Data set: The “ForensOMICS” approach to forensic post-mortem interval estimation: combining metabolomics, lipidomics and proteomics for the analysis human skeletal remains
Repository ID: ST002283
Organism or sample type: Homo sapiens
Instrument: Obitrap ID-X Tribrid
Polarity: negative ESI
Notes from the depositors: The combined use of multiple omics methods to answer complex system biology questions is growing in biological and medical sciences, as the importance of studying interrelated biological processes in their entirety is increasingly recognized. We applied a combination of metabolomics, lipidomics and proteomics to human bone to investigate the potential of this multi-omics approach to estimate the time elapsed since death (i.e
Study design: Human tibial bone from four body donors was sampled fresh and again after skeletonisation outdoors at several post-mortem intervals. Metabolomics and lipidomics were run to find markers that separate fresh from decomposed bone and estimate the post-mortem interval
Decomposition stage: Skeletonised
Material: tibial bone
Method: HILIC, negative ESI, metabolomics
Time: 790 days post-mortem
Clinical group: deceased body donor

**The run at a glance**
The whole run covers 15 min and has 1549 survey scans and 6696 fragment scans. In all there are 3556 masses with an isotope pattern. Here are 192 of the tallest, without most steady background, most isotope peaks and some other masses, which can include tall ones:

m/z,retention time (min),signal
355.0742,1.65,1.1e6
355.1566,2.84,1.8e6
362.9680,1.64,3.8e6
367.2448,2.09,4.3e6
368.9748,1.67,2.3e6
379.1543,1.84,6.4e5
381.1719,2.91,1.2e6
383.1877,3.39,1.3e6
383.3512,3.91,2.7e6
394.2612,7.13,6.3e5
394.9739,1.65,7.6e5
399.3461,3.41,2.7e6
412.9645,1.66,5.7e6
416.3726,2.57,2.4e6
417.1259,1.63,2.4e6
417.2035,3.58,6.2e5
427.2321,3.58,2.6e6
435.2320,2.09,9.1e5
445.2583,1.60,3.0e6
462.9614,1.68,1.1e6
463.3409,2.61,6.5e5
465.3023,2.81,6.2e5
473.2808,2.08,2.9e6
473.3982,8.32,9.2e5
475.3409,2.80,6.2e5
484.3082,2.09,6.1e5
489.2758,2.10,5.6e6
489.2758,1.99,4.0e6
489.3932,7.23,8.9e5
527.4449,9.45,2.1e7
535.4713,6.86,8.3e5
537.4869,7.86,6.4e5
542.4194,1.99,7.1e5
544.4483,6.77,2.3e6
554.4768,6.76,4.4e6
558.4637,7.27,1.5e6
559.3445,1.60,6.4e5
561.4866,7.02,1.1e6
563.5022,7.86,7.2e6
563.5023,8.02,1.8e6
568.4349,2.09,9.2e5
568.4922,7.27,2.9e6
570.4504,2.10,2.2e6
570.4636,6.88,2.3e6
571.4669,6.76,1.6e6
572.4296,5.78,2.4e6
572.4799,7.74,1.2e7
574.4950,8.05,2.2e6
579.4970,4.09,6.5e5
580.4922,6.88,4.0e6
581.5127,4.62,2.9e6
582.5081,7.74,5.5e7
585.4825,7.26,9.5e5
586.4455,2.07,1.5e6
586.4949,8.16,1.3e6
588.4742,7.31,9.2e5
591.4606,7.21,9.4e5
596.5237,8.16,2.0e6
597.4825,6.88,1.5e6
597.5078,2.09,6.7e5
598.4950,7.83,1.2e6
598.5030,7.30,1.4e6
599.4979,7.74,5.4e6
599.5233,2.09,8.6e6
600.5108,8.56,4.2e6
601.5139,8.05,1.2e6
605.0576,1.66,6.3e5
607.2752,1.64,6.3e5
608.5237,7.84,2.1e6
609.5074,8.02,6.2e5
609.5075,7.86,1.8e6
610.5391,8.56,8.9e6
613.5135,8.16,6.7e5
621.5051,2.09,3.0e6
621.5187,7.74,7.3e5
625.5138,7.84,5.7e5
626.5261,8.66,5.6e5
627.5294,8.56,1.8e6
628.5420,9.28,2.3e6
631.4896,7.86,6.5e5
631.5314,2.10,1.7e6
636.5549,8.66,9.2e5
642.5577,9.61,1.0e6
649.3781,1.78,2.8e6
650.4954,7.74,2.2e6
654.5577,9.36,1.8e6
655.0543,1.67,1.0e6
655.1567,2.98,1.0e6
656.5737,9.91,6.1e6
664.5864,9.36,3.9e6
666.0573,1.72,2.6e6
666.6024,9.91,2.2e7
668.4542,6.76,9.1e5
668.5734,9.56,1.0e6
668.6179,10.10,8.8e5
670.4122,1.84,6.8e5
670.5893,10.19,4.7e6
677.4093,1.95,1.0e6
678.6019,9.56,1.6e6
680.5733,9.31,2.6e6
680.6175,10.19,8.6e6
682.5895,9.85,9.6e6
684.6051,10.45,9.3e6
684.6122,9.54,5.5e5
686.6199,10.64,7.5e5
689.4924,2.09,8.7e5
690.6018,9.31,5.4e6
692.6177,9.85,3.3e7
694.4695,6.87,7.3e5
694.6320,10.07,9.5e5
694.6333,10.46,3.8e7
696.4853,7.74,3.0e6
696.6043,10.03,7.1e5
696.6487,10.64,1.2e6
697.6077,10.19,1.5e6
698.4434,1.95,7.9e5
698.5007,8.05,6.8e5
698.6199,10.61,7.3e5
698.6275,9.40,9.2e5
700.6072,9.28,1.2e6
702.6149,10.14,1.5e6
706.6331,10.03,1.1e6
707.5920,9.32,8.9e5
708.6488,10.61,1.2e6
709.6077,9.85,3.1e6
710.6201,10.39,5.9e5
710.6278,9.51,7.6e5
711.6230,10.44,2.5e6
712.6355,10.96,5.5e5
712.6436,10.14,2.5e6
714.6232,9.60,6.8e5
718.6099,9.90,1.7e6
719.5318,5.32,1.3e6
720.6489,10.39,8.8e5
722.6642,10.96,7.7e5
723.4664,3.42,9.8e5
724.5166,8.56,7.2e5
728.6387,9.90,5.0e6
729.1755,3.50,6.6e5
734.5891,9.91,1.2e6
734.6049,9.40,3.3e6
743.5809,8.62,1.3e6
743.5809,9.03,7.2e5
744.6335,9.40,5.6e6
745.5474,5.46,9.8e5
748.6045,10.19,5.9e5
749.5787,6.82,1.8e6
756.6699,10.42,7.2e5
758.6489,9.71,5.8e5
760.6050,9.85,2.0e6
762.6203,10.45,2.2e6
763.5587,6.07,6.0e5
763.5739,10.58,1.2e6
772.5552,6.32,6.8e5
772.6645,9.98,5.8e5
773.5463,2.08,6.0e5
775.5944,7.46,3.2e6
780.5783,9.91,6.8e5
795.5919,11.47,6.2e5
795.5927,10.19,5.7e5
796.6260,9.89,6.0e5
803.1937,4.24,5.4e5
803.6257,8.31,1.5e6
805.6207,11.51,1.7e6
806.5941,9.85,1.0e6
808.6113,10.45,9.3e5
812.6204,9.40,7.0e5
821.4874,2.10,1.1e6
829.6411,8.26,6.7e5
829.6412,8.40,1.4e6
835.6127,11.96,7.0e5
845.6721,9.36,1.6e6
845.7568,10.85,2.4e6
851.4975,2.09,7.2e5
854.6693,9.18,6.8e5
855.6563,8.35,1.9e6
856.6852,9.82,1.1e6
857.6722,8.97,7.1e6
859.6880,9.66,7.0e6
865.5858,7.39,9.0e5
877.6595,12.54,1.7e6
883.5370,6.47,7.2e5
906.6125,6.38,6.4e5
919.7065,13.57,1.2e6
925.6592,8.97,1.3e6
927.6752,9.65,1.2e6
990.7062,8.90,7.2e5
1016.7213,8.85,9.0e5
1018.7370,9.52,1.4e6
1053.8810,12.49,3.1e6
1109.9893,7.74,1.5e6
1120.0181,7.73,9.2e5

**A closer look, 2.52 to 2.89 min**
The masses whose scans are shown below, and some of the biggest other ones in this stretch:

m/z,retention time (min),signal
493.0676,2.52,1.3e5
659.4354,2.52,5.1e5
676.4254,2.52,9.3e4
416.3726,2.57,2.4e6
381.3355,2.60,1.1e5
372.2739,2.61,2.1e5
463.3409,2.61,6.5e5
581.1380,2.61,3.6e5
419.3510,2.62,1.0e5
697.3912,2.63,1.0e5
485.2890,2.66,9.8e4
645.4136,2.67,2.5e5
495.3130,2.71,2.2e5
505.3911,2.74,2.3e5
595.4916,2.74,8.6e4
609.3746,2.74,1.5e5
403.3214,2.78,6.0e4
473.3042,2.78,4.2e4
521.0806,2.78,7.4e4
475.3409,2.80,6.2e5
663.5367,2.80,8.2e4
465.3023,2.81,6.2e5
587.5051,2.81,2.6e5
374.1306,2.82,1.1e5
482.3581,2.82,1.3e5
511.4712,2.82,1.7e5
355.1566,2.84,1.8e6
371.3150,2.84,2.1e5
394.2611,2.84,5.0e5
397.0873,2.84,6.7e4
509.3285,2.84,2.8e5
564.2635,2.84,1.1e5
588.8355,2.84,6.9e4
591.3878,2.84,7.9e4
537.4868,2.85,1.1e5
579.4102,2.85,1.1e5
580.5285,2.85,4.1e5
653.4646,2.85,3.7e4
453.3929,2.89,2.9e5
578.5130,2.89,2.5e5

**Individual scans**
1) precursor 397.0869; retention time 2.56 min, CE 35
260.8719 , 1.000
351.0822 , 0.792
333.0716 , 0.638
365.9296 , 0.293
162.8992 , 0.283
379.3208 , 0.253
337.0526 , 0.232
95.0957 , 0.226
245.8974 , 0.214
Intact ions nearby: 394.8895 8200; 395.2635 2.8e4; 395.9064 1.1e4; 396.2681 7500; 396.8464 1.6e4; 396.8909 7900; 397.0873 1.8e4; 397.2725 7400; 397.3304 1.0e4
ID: Reads as metal adduct ion. (p = 0.51) The spectrum may be mixed.

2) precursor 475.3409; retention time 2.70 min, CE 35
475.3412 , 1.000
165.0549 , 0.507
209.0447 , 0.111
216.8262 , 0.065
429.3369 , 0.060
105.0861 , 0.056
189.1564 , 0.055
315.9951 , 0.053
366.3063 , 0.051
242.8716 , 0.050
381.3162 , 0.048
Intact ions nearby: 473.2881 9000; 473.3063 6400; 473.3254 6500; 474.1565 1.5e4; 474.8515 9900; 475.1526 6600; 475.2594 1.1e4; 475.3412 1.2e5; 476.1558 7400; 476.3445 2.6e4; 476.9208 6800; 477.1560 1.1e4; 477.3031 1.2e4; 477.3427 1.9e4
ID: Composition C29H47O5-; not identified further. (p = 0.99).
Fragment ions: 475.3412 C29H47O5- precursor; 429.3369 C28H45O3- (loss of CH2O2); 381.3162 C27H41O- (loss of C2H6O4); 209.0447 C10H9O5-; 165.0549 C9H9O3-

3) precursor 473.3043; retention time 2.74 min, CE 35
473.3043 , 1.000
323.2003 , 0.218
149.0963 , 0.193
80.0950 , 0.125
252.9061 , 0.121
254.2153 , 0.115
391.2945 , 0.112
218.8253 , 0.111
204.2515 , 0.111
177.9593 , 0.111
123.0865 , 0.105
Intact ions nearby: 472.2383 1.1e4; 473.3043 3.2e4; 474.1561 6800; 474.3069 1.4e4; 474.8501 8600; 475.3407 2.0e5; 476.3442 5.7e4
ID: Ion formula probably C32H41O3-. This scan alone may not settle the call.

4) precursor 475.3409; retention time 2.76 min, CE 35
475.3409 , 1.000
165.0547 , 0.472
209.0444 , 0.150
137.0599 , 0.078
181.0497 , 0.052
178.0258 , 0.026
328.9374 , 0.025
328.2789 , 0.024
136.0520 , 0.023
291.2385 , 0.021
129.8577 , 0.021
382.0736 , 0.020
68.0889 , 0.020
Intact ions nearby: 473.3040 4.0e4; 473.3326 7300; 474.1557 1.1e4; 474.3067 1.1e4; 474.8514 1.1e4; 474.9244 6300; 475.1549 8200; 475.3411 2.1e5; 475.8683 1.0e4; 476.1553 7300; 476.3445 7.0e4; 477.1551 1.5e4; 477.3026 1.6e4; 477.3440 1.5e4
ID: Composition C29H47O5-; not identified further. (p = 0.99).
Fragment ions: 475.3409 C29H47O5- precursor; 209.0444 C10H9O5-; 181.0497 C9H9O4-; 165.0547 C9H9O3-; 137.0599 C8H9O2-

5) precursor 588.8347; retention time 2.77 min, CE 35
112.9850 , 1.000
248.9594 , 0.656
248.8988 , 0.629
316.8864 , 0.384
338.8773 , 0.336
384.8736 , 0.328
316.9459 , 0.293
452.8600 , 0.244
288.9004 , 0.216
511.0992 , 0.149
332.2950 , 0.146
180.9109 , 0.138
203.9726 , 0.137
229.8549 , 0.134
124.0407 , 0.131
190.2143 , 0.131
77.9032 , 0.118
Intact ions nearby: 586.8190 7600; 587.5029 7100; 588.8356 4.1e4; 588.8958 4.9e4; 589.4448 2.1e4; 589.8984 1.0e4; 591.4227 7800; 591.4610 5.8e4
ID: Reads as inorganic or metal-containing ion. (p = 0.80) The spectrum may be mixed.

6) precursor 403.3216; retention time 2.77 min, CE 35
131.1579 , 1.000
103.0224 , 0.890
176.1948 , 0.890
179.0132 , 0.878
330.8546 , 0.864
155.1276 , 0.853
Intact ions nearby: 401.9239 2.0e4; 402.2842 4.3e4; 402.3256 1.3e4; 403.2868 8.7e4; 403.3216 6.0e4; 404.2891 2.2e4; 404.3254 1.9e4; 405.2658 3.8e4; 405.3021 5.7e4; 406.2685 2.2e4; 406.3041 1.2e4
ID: Ion formula probably C26H43O3-. Another ion of the same compound would help confirm this. Much of the strong signal is not assigned to this ion. The spectrum may be mixed.

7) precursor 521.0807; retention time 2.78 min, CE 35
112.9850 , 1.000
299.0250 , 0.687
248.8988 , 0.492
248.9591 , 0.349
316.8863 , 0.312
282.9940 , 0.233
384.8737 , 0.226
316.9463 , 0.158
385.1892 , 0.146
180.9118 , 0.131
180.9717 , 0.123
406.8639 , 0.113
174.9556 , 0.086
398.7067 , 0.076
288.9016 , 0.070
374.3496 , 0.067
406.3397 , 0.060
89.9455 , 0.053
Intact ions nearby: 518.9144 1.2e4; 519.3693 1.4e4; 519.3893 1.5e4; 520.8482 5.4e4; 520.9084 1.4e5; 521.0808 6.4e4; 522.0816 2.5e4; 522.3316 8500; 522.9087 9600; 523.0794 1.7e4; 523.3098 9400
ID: Reads as inorganic or metal-containing ion. (p = 0.80) The spectrum may be mixed.

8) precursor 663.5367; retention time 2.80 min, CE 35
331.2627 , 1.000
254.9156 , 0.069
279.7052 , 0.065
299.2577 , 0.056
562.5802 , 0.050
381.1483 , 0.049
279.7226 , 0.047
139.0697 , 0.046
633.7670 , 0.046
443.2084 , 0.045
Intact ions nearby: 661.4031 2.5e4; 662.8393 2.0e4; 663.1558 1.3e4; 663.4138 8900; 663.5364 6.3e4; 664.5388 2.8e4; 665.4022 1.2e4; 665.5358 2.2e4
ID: Ion formula probably C44H71O4-. This scan alone may not settle the call. (p = 0.84).
Fragment ions: 331.2627 C22H35O2-; 299.2577 C18H35O3-

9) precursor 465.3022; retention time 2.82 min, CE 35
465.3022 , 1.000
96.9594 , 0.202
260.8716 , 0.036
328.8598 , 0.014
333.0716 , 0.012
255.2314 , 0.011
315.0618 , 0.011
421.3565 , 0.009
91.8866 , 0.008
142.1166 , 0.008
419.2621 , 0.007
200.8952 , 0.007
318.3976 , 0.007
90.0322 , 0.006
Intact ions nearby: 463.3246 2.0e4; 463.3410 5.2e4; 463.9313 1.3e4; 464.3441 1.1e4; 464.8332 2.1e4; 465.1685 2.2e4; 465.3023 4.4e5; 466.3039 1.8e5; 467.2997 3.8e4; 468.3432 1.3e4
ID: [M-H]- of C27H46O4S; a weak lead is cholesterol sulfate, CC(C)CCCC(C)C1CCC2C3CC=C4CC(OS(=O)(=O)O)CCC4(C)C3CCC12C or something close to it. (p = 0.61).
Fragment ions: 465.3022 C27H45O4S- precursor; 255.2314 C16H31O2-; 96.9594 HO4S-
Candidates for C27H46O4S [M-H]-, with the chance of each: cholesterol sulfate, CC(C)CCCC(C)C1CCC2C3CC=C4CC(OS(=O)(=O)O)CCC4(C)C3CCC12C 0.28; CC(CCC(C)(C)C)C1CCC2C3CC=C4CC(OS(=O)(=O)O)CCC4(C)C3CCC12C 0.03; something else 0.69

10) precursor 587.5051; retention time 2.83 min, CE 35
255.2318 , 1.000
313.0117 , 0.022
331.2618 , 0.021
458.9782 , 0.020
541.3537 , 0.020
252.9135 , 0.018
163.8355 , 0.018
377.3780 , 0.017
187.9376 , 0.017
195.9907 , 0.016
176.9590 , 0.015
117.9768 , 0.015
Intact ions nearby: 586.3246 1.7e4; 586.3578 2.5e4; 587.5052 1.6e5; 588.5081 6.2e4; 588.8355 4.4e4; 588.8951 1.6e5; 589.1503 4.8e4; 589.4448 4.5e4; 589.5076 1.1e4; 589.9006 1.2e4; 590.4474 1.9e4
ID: Ion formula probably C38H67O4-. This scan alone may not settle the call. (p = 0.73).
Fragment ions: 255.2318 C16H31O2-

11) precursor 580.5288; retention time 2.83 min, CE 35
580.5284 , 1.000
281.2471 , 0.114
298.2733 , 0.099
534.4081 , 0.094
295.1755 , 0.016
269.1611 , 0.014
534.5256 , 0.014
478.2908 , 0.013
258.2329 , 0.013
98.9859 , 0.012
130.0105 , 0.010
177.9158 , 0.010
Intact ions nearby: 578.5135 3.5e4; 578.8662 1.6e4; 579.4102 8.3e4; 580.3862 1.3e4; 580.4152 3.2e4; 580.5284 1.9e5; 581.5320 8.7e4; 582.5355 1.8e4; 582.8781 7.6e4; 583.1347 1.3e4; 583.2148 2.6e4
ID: Ion formula probably C36H70NO4-. This scan alone may not settle the call. (p = 0.88).
Fragment ions: 580.5284 C36H70NO4- precursor; 534.5256 C35H68NO2- (loss of CH2O2); 298.2733 C18H36NO2-; 281.2471 C18H33O2-

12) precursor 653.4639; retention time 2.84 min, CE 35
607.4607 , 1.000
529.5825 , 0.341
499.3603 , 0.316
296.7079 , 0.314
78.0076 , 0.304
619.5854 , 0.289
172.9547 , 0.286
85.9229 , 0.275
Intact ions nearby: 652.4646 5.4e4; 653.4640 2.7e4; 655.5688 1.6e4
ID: Ion formula probably C37H65O9-. Much of the strong signal is not assigned to this ion.

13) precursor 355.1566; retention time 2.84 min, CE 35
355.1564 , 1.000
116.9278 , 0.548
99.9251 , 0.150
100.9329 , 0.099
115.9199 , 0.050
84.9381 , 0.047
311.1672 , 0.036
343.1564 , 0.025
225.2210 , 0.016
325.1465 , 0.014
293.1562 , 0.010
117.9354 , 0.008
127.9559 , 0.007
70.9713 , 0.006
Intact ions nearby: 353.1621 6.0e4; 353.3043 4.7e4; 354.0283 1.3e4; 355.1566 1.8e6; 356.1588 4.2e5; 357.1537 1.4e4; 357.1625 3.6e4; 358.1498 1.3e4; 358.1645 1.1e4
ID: Probably not a sample metabolite as such: iron adduct ion, FeC17H31O4-. (p = 0.54)

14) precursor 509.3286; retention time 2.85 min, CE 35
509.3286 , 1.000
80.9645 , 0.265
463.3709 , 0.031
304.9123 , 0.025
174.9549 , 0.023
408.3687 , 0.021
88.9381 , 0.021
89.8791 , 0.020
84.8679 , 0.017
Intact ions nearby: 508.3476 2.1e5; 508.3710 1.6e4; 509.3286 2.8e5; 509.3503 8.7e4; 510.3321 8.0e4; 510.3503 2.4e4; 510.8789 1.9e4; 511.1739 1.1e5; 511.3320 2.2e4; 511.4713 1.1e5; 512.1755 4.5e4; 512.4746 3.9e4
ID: C29H49O5S-; most likely C29H50O5S as [M-H]-. No structure assigned. This scan alone may not settle the call. (p = 0.81).
Fragment ions: 509.3286 C29H49O5S- precursor; 80.9645 HO3S-
Candidates for C29H50O5S [M-H]-, with the chance of each: Cc1c(C)c2c(c(C)c1OS(=O)(=O)O)CCC(C)(CCCC(C)CCCC(C)CCCC(C)C)O2 (in silico) 0.15; something else 0.85

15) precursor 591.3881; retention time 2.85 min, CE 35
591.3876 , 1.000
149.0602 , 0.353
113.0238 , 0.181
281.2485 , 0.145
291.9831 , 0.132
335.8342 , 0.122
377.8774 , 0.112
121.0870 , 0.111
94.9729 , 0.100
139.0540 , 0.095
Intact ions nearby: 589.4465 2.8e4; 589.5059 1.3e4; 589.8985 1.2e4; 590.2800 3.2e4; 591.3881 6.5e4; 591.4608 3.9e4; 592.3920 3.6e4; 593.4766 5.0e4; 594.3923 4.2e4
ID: C34H55O8-; most likely C34H56O8 as [M-H]-. No structure assigned. This scan alone may not settle the call. (p = 0.74).
Fragment ions: 591.3876 C34H55O8- precursor; 281.2485 C18H33O2-; 149.0602 C9H9O2-; 139.0540 C11H7-; 121.0870 C5H13O3-; 113.0238 C5H5O3-

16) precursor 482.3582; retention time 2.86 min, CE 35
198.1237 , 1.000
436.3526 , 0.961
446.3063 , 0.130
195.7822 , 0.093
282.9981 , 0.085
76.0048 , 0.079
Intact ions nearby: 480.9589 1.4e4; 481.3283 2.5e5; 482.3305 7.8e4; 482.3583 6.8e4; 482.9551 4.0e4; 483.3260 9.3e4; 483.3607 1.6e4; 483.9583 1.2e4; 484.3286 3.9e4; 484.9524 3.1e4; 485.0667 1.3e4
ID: Ion formula probably C26H48N3O5-. (p = 0.79) The spectrum may be mixed.
Fragment ions: 436.3526 C25H46N3O3- (loss of CH2O2); 198.1237 C9H16N3O2-; 76.0048 CH2NO3-

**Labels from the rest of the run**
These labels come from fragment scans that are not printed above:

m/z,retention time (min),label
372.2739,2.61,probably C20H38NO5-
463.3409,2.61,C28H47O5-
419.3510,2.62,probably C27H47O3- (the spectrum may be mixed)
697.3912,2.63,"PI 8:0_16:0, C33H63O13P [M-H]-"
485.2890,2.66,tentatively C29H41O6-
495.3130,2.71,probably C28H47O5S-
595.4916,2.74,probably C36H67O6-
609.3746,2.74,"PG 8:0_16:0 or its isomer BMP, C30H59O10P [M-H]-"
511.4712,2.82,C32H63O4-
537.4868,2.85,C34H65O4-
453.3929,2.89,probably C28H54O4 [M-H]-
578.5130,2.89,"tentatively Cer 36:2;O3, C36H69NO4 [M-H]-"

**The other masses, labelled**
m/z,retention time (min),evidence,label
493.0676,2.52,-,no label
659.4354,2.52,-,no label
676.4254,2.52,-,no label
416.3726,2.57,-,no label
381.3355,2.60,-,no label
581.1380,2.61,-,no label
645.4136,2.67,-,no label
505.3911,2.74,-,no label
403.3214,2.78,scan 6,tentatively C26H43O3- (the spectrum may be mixed)
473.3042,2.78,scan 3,tentatively C32H41O3-
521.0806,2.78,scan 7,probably an inorganic or metal-containing ion
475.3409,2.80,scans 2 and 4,C29H47O5-
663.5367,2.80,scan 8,tentatively C44H71O4-
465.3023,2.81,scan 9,"tentatively cholesterol sulfate or an isomer, C27H46O4S [M-H]-"
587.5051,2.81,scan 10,tentatively C38H67O4-
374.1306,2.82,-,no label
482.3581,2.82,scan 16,tentatively C26H48N3O5- (the spectrum may be mixed)
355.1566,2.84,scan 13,probably an iron adduct ion
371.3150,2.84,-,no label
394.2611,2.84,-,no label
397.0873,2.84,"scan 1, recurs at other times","probably a metal adduct ion (perhaps background, or a peak's tail)"
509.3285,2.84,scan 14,probably C29H50O5S [M-H]-
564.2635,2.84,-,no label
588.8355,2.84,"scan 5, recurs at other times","probably an inorganic or metal-containing ion (perhaps background, or a peak's tail)"
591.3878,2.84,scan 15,probably C34H56O8 [M-H]-
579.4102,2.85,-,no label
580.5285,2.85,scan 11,tentatively C36H70NO4-
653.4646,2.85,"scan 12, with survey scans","probably an isotope peak of 652.4637, and not the ion that its scan alone suggests"